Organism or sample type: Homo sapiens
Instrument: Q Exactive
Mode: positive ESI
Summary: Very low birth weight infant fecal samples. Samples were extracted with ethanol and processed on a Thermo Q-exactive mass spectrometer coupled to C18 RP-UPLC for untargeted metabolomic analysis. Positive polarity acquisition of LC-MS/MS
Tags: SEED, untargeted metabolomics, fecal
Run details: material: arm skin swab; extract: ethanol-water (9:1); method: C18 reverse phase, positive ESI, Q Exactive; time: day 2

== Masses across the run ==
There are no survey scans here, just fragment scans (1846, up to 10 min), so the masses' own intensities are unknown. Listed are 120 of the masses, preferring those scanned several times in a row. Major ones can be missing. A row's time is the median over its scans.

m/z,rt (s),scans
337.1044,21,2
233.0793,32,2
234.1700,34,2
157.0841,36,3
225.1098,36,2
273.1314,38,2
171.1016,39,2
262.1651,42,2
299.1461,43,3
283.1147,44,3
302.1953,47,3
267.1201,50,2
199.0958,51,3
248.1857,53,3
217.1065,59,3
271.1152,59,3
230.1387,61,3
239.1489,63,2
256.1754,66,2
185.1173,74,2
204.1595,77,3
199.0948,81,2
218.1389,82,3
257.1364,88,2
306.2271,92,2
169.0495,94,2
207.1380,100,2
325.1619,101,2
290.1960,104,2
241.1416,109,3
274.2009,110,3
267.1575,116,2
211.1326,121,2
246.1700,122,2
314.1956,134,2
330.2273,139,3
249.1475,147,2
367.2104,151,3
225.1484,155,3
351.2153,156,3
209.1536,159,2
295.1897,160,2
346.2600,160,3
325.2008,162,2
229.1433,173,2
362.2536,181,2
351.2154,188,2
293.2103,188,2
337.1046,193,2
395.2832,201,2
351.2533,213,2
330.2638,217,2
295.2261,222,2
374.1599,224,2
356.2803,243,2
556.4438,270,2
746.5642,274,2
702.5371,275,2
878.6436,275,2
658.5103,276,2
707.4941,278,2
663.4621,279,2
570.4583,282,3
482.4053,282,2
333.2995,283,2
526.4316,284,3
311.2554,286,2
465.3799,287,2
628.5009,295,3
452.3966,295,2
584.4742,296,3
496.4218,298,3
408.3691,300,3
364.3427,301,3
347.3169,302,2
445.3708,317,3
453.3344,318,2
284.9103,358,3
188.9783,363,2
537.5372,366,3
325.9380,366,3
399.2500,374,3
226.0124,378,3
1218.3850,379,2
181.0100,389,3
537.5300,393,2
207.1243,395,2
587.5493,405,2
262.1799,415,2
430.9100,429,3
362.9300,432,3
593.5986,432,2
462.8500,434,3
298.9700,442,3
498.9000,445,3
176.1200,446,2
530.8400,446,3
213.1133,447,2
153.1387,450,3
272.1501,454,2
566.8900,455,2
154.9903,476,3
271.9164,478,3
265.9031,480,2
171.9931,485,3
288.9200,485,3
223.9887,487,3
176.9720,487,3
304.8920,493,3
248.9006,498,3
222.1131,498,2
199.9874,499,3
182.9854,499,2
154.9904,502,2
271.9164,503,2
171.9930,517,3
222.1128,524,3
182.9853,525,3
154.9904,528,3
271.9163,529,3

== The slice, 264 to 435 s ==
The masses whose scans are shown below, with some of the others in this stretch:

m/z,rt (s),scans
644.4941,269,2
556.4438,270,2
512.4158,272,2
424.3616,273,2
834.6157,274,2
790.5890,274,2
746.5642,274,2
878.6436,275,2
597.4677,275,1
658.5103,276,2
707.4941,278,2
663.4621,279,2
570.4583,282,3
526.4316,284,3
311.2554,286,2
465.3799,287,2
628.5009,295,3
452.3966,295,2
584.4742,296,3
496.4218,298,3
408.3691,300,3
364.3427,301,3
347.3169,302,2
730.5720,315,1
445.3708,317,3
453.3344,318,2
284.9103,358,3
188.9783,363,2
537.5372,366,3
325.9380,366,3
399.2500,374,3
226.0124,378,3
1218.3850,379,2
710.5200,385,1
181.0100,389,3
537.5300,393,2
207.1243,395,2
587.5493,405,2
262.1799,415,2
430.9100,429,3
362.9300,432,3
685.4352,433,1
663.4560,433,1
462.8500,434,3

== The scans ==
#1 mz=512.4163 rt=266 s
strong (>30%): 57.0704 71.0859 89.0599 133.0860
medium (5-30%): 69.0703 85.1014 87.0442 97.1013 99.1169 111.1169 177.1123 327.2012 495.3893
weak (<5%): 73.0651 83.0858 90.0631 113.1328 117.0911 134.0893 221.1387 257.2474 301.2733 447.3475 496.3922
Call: Tentatively Dodecylheptaglycol, CCCCCCCCCCCCOCCOCCOCCOCCOCCOCCOCCO or a related isomer (C26H54O8, [M+NH4]+). (p = 0.54).
Assigned peaks:
- 57.0704 C4H9+
- 69.0703 C5H9+
- 71.0859 C5H11+
- 73.0651 C4H9O+
- 83.0858 C6H11+
- 85.1014 C6H13+
- 87.0442 C4H7O2+
- 89.0599 C4H9O2+
- 97.1013 C7H13+
- 99.1169 C7H15+
- 111.1169 C8H15+
- 117.0911 C6H13O2+
- 133.0860 C6H13O3+
- 177.1123 C8H17O4+
- 327.2012 C14H31O8+
- 495.3893 C26H55O8+ (loss of NH3)

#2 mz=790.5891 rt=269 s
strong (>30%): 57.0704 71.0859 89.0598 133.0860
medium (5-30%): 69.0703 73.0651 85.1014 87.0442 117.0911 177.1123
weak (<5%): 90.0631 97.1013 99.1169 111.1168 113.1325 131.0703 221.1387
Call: Likely formula C39H80O14 ([M+NH4]+, ion C39H84NO14+). (p = 0.90).
Chance of each structure for C39H80O14 [M+NH4]+:
- CCCCCCCCCCCCCOCCOCCOCCOCCOCCOCCOCCOCCOCCOCCOCCOCCOCCO 26%
- CC(C)CCCCCCCCCCOCCOCCOCCOCCOCCOCCOCCOCCOCCOCCOCCOCCOCCO 5%
- none of these 69%
Assigned peaks:
- 57.0704 C4H9+
- 69.0703 C5H9+
- 71.0859 C5H11+
- 73.0651 C4H9O+
- 85.1014 C6H13+
- 87.0442 C4H7O2+
- 89.0598 C4H9O2+
- 111.1168 C8H15+
- 117.0911 C6H13O2+
- 131.0703 C6H11O3+
- 133.0860 C6H13O3+
- 177.1123 C8H17O4+

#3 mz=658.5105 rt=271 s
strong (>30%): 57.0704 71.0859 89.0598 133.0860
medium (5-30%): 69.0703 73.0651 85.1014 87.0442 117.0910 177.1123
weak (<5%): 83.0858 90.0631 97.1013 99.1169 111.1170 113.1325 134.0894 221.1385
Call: Tentatively C13-Alcohol-10-ethoxylate, CCCCCCCCCCCCCOCCOCCOCCOCCOCCOCCOCCOCCOCCOCCO or a related isomer (C33H68O11, [M+NH4]+). (p = 0.53).
Chance of each structure for C33H68O11 [M+NH4]+:
- C13-Alcohol-10-ethoxylate, CCCCCCCCCCCCCOCCOCCOCCOCCOCCOCCOCCOCCOCCOCCO 38%
- CC(C)CCCCCCCCCCOCCOCCOCCOCCOCCOCCOCCOCCOCCOCCO 4%
- none of these 58%
Assigned peaks:
- 57.0704 C4H9+
- 69.0703 C5H9+
- 71.0859 C5H11+
- 73.0651 C4H9O+
- 85.1014 C6H13+
- 87.0442 C4H7O2+
- 89.0598 C4H9O2+
- 99.1169 C7H15+
- 111.1170 C8H15+
- 117.0910 C6H13O2+
- 133.0860 C6H13O3+
- 177.1123 C8H17O4+
- 221.1385 C10H21O5+

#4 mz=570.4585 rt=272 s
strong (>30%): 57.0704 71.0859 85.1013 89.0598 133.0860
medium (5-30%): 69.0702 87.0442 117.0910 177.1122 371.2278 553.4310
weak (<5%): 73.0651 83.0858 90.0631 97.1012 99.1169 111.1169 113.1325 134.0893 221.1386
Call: Tentatively CCCCCCCCCCCCCOCCOCCOCCOCCOCCOCCOCCOCCO or a related isomer (C29H60O9, [M+NH4]+). (p = 0.52).
Chance of each structure for C29H60O9 [M+NH4]+:
- CCCCCCCCCCCCCOCCOCCOCCOCCOCCOCCOCCOCCO 41%
- CC(C)CCCCCCCCCCOCCOCCOCCOCCOCCOCCOCCOCCO 10%
- none of these 49%
Assigned peaks:
- 57.0704 C4H9+
- 69.0702 C5H9+
- 71.0859 C5H11+
- 73.0651 C4H9O+
- 85.1013 C6H13+
- 87.0442 C4H7O2+
- 89.0598 C4H9O2+
- 99.1169 C7H15+
- 111.1169 C8H15+
- 113.1325 C8H17+
- 117.0910 C6H13O2+
- 133.0860 C6H13O3+
- 177.1122 C8H17O4+
- 221.1386 C10H21O5+
- 371.2278 C16H35O9+
- 553.4310 C29H61O9+ (loss of NH3)

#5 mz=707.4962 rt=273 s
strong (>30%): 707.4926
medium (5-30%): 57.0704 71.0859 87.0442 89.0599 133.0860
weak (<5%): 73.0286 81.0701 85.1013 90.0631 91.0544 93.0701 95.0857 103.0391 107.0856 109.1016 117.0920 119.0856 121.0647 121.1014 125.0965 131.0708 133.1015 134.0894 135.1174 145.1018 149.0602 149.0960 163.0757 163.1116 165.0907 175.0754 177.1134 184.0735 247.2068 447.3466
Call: Likely formula C35H72O12 ([M+Na]+, ion C35H72NaO12+). This ion alone may not settle the call. (p = 0.77).
Assigned peaks:
- 57.0704 C4H9+
- 71.0859 C5H11+
- 73.0286 C3H5O2+
- 81.0701 C6H9+
- 85.1013 C6H13+
- 87.0442 C4H7O2+
- 89.0599 C4H9O2+
- 91.0544 C7H7+
- 93.0701 C7H9+
- 95.0857 C7H11+
- 103.0391 C4H7O3+
- 107.0856 C8H11+
- 109.1016 C8H13+
- 117.0920 C6H13O2+
- 119.0856 C9H11+
- 121.0647 C8H9O+
- 121.1014 C9H13+
- 125.0965 C8H13O+
- 131.0708 C6H11O3+
- 133.0860 C6H13O3+
- 133.1015 C10H13+
- 135.1174 C10H15+
- 145.1018 C11H13+
- 149.0602 C9H9O2+
- 149.0960 C10H13O+
- 163.0757 C10H11O2+
- 163.1116 C11H15O+
- 165.0907 C10H13O2+
- 175.0754 C11H11O2+
- 247.2068 C17H27O+
- 707.4926 precursor

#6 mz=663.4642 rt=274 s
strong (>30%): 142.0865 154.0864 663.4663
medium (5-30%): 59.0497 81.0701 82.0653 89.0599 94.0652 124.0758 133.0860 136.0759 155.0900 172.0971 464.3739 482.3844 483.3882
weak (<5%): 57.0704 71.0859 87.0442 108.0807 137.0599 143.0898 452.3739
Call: Comes out with scan 3, and together they fit one molecule, C33H68O11, as [M+NH4]+ there and [M+Na]+ here. That would make the ion C33H68NaO11+.

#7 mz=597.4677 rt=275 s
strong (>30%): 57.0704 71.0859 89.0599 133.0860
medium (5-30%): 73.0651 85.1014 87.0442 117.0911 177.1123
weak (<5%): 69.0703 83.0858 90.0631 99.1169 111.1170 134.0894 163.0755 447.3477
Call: The ion is C30H65N2O9+. This ion alone may not settle the call. (p = 0.97).
Assigned peaks:
- 57.0704 C4H9+
- 69.0703 C5H9+
- 71.0859 C5H11+
- 73.0651 C4H9O+
- 85.1014 C6H13+
- 87.0442 C4H7O2+
- 89.0599 C4H9O2+
- 117.0911 C6H13O2+
- 133.0860 C6H13O3+
- 177.1123 C8H17O4+

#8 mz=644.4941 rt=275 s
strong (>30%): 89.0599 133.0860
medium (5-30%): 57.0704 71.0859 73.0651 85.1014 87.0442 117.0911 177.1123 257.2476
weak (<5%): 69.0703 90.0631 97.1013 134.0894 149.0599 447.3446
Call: Tentatively CCCCCCCCCCCCOCCOCCOCCOCCOCCOCCOCCOCCOCCOCCO or a related isomer (C32H66O11, [M+NH4]+). (p = 0.54). Likely class: Organooxygen compounds.
Assigned peaks:
- 57.0704 C4H9+
- 71.0859 C5H11+
- 73.0651 C4H9O+
- 85.1014 C6H13+
- 87.0442 C4H7O2+
- 89.0599 C4H9O2+
- 117.0911 C6H13O2+
- 133.0860 C6H13O3+
- 177.1123 C8H17O4+
- 257.2476 C16H33O2+

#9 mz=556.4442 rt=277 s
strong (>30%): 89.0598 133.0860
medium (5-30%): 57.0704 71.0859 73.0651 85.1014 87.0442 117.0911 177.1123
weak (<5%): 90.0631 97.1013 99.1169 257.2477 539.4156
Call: [M+NH4]+ of C28H58O9; probably Octaethylene glycol monododecyl ether, CCCCCCCCCCCCOCCOCCOCCOCCOCCOCCOCCOCCO or a near isomer. (p = 0.74).
Assigned peaks:
- 57.0704 C4H9+
- 71.0859 C5H11+
- 73.0651 C4H9O+
- 85.1014 C6H13+
- 87.0442 C4H7O2+
- 89.0598 C4H9O2+
- 97.1013 C7H13+
- 117.0911 C6H13O2+
- 133.0860 C6H13O3+
- 177.1123 C8H17O4+
- 257.2477 C16H33O2+

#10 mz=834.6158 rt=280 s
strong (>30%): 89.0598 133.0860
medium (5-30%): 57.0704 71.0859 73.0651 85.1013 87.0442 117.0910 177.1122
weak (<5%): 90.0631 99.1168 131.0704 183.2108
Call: Likely formula C41H84O15 ([M+NH4]+, ion C41H88NO15+). (p = 0.83). Likely class: Organooxygen compounds.
Chance of each structure for C41H84O15 [M+NH4]+:
- CCCCCCCCCCCCCOCCOCCOCCOCCOCCOCCOCCOCCOCCOCCOCCOCCOCCOCCO 28%
- CC(C)CCCCCCCCCCOCCOCCOCCOCCOCCOCCOCCOCCOCCOCCOCCOCCOCCOCCO 6%
- none of these 66%
Assigned peaks:
- 57.0704 C4H9+
- 71.0859 C5H11+
- 73.0651 C4H9O+
- 85.1013 C6H13+
- 87.0442 C4H7O2+
- 89.0598 C4H9O2+
- 117.0910 C6H13O2+
- 133.0860 C6H13O3+
- 177.1122 C8H17O4+

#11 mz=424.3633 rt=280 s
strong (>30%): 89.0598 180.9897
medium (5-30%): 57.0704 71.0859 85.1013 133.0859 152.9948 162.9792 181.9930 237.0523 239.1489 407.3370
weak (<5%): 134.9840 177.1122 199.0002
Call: Tentative composition C22H50NO6+. Much of the strong signal is not assigned to this ion.

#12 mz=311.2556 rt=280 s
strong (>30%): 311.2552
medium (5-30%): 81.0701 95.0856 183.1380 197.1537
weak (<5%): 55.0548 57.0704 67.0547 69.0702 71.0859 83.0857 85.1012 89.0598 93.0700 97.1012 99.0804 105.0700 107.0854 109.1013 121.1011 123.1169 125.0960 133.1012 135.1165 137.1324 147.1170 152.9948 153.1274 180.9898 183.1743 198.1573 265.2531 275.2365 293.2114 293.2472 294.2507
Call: Low-mass fragments fit 109.1013 C8H13+, 107.0854 C8H11+, 105.0700 C8H9+, 97.1012 C7H13+, 95.0856 C7H11+, 93.0700 C7H9+, 89.0598 C4H9O2+, 85.1012 C6H13+, 83.0857 C6H11+, 81.0701 C6H9+, 71.0859 C5H11+, 69.0702 C5H9+, 67.0547 C5H7+, 57.0704 C4H9+, 55.0548 C4H7+.

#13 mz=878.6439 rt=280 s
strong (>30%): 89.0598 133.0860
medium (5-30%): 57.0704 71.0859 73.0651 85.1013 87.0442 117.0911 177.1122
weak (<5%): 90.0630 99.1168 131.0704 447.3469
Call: Tentatively CCCCCCCCCCCCCOCCOCCOCCOCCOCCOCCOCCOCCOCCOCCOCCOCCOCCOCCOCCO or a related isomer (C43H88O16, [M+NH4]+). (p = 0.51). Likely class: Organooxygen compounds.
Chance of each structure for C43H88O16 [M+NH4]+:
- CCCCCCCCCCCCCOCCOCCOCCOCCOCCOCCOCCOCCOCCOCCOCCOCCOCCOCCOCCO 28%
- CC(C)CCCCCCCCCCOCCOCCOCCOCCOCCOCCOCCOCCOCCOCCOCCOCCOCCOCCOCCO 7%
- none of these 65%
Assigned peaks:
- 57.0704 C4H9+
- 71.0859 C5H11+
- 73.0651 C4H9O+
- 85.1013 C6H13+
- 87.0442 C4H7O2+
- 89.0598 C4H9O2+
- 117.0911 C6H13O2+
- 131.0704 C6H11O3+
- 133.0860 C6H13O3+
- 177.1122 C8H17O4+

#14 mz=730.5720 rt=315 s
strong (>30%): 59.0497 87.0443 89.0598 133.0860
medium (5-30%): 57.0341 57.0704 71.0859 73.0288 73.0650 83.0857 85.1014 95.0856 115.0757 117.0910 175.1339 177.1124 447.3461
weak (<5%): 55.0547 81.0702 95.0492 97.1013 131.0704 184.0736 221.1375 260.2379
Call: Likely formula C37H76O12 ([M+NH4]+, ion C37H80NO12+). (p = 0.92).
Chance of each structure for C37H76O12 [M+NH4]+:
- CCCCCCCCCCCCCCCOCCOCCOCCOCCOCCOCCOCCOCCOCCOCCOCCO 53%
- none of these 47%
Assigned peaks:
- 57.0341 C3H5O+
- 57.0704 C4H9+
- 59.0497 C3H7O+
- 71.0859 C5H11+
- 73.0288 C3H5O2+
- 73.0650 C4H9O+
- 83.0857 C6H11+
- 85.1014 C6H13+
- 87.0443 C4H7O2+
- 89.0598 C4H9O2+
- 95.0856 C7H11+
- 115.0757 C6H11O2+
- 117.0910 C6H13O2+
- 133.0860 C6H13O3+
- 175.1339 C9H19O3+
- 177.1124 C8H17O4+

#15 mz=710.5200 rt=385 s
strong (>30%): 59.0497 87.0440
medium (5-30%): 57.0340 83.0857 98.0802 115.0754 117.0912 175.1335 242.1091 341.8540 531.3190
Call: Ranked ion formulas (unconfirmed): C40H72NO9+ 0.77. The first would be C40H71NO9 as [M+H]+. Under C40H72NO9+: assigned product ions: 175.1335 C9H19O3+, 117.0912 C6H13O2+, 115.0754 C6H11O2+, 87.0440 C4H7O2+, 83.0857 C6H11+, 59.0497 C3H7O+, 57.0340 C3H5O+.

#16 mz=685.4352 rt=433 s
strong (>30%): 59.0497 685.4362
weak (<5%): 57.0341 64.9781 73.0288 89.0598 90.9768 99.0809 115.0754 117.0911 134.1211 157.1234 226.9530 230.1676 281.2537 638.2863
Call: [M+Na]+ of C42H63O4P, probably Tris(2,4-di-tert-butylphenyl)phosphate, CC(C)(C)c1ccc(OP(=O)(Oc2ccc(C(C)(C)C)cc2C(C)(C)C)Oc2ccc(C(C)(C)C)cc2C(C)(C)C)c(C(C)(C)C)c1. This ion alone may not settle the call. (p = 0.76).
Assigned peaks:
- 57.0341 C3H5O+
- 59.0497 C3H7O+
- 99.0809 C6H11O+
- 685.4362 precursor

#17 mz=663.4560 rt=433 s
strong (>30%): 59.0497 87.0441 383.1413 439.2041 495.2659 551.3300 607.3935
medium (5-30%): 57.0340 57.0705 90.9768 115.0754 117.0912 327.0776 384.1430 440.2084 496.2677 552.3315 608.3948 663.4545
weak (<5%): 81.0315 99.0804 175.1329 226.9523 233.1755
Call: Appears at about the same time as scan 16, and the two masses fit one molecule, C42H63O4P, as [M+Na]+ there and [M+H]+ here. So this ion is probably C42H64O4P+.
Assigned peaks:
- 57.0340 C3H5O+
- 57.0705 C4H9+
- 59.0497 C3H7O+
- 99.0804 C6H11O+
- 327.0776 C18H16O4P+
- 383.1413 C22H24O4P+
- 439.2041 C26H32O4P+
- 495.2659 C30H40O4P+
- 551.3300 C34H48O4P+
- 607.3935 C38H56O4P+ (loss of C4H8)
- 663.4545 precursor

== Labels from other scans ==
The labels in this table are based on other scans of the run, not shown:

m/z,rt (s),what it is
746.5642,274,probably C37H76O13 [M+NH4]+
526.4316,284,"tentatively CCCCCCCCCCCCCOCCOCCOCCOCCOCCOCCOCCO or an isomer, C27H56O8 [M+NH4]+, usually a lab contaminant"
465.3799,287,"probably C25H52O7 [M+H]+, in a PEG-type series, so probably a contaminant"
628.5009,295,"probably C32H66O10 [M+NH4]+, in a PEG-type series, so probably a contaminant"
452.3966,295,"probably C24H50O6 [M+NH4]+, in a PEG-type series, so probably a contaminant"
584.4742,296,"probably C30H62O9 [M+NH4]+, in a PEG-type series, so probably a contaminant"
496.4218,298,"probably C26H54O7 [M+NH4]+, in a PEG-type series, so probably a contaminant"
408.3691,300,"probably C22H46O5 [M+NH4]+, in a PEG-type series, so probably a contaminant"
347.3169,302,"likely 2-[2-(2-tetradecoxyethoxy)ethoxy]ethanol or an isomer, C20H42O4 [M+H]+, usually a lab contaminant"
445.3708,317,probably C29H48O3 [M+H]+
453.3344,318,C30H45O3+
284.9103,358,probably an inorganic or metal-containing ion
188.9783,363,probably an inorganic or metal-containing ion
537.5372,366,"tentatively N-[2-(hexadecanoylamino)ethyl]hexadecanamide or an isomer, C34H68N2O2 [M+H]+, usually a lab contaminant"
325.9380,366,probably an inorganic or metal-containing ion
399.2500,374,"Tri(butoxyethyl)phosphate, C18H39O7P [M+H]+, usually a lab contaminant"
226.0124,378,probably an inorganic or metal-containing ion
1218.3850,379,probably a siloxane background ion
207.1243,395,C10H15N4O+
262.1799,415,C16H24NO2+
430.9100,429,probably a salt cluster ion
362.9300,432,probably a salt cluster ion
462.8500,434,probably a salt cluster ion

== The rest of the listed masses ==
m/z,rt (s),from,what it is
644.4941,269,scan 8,"tentatively CCCCCCCCCCCCOCCOCCOCCOCCOCCOCCOCCOCCOCCOCCO or an isomer, C32H66O11 [M+NH4]+, usually a lab contaminant"
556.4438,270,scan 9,"likely Octaethylene glycol monododecyl ether or an isomer, C28H58O9 [M+NH4]+, usually a lab contaminant"
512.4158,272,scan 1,"tentatively Dodecylheptaglycol or an isomer, C26H54O8 [M+NH4]+, usually a lab contaminant"
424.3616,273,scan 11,"tentatively C22H50NO6+ (the spectrum may be mixed), in a PEG-type series, so probably a contaminant"
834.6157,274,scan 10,probably C41H84O15 [M+NH4]+
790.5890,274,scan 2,probably C39H80O14 [M+NH4]+
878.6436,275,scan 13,"tentatively CCCCCCCCCCCCCOCCOCCOCCOCCOCCOCCOCCOCCOCCOCCOCCOCCOCCOCCOCCO or an isomer, C43H88O16 [M+NH4]+, usually a lab contaminant"
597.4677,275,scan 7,probably C30H65N2O9+
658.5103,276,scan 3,"tentatively C13-Alcohol-10-ethoxylate or an isomer, C33H68O11 [M+NH4]+, usually a lab contaminant"
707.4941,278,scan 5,probably C35H72O12 [M+Na]+
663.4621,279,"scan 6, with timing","probably [M+Na]+ of the molecule that gives 658.5103 (tentatively C13-Alcohol-10-ethoxylate or an isomer), usually a lab contaminant"
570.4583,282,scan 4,"tentatively CCCCCCCCCCCCCOCCOCCOCCOCCOCCOCCOCCOCCO or an isomer, C29H60O9 [M+NH4]+, usually a lab contaminant"
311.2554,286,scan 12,not assigned
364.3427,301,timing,"probably [M+NH4]+ of the molecule that gives 347.3169 (likely 2-[2-(2-tetradecoxyethoxy)ethoxy]ethanol or an isomer), usually a lab contaminant"
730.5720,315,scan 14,"probably C37H76O12 [M+NH4]+, in a PEG-type series, so probably a contaminant"
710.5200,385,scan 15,not assigned
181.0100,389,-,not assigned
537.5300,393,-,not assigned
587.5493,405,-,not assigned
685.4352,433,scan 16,"likely Tris(2,4-di-tert-butylphenyl)phosphate, C42H63O4P [M+Na]+, usually a lab contaminant"
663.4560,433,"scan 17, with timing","probably [M+H]+ of the molecule that gives 685.4352 (likely Tris(2,4-di-tert-butylphenyl)phosphate), usually a lab contaminant"

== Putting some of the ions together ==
- At 276 s, 2 masses probably come from one molecule, tentatively C13-Alcohol-10-ethoxylate or an isomer (C33H68O11), usually a lab contaminant: 658.5103 [M+NH4]+ and 663.4621 [M+Na]+.
- At 302 s, 2 masses probably come from one molecule, likely 2-[2-(2-tetradecoxyethoxy)ethoxy]ethanol or an isomer (C20H42O4), usually a lab contaminant: 347.3169 [M+H]+ and 364.3427 [M+NH4]+.
- At 433 s, 2 masses probably come from one molecule, likely Tris(2,4-di-tert-butylphenyl)phosphate (C42H63O4P), usually a lab contaminant: 685.4352 [M+Na]+ and 663.4560 [M+H]+.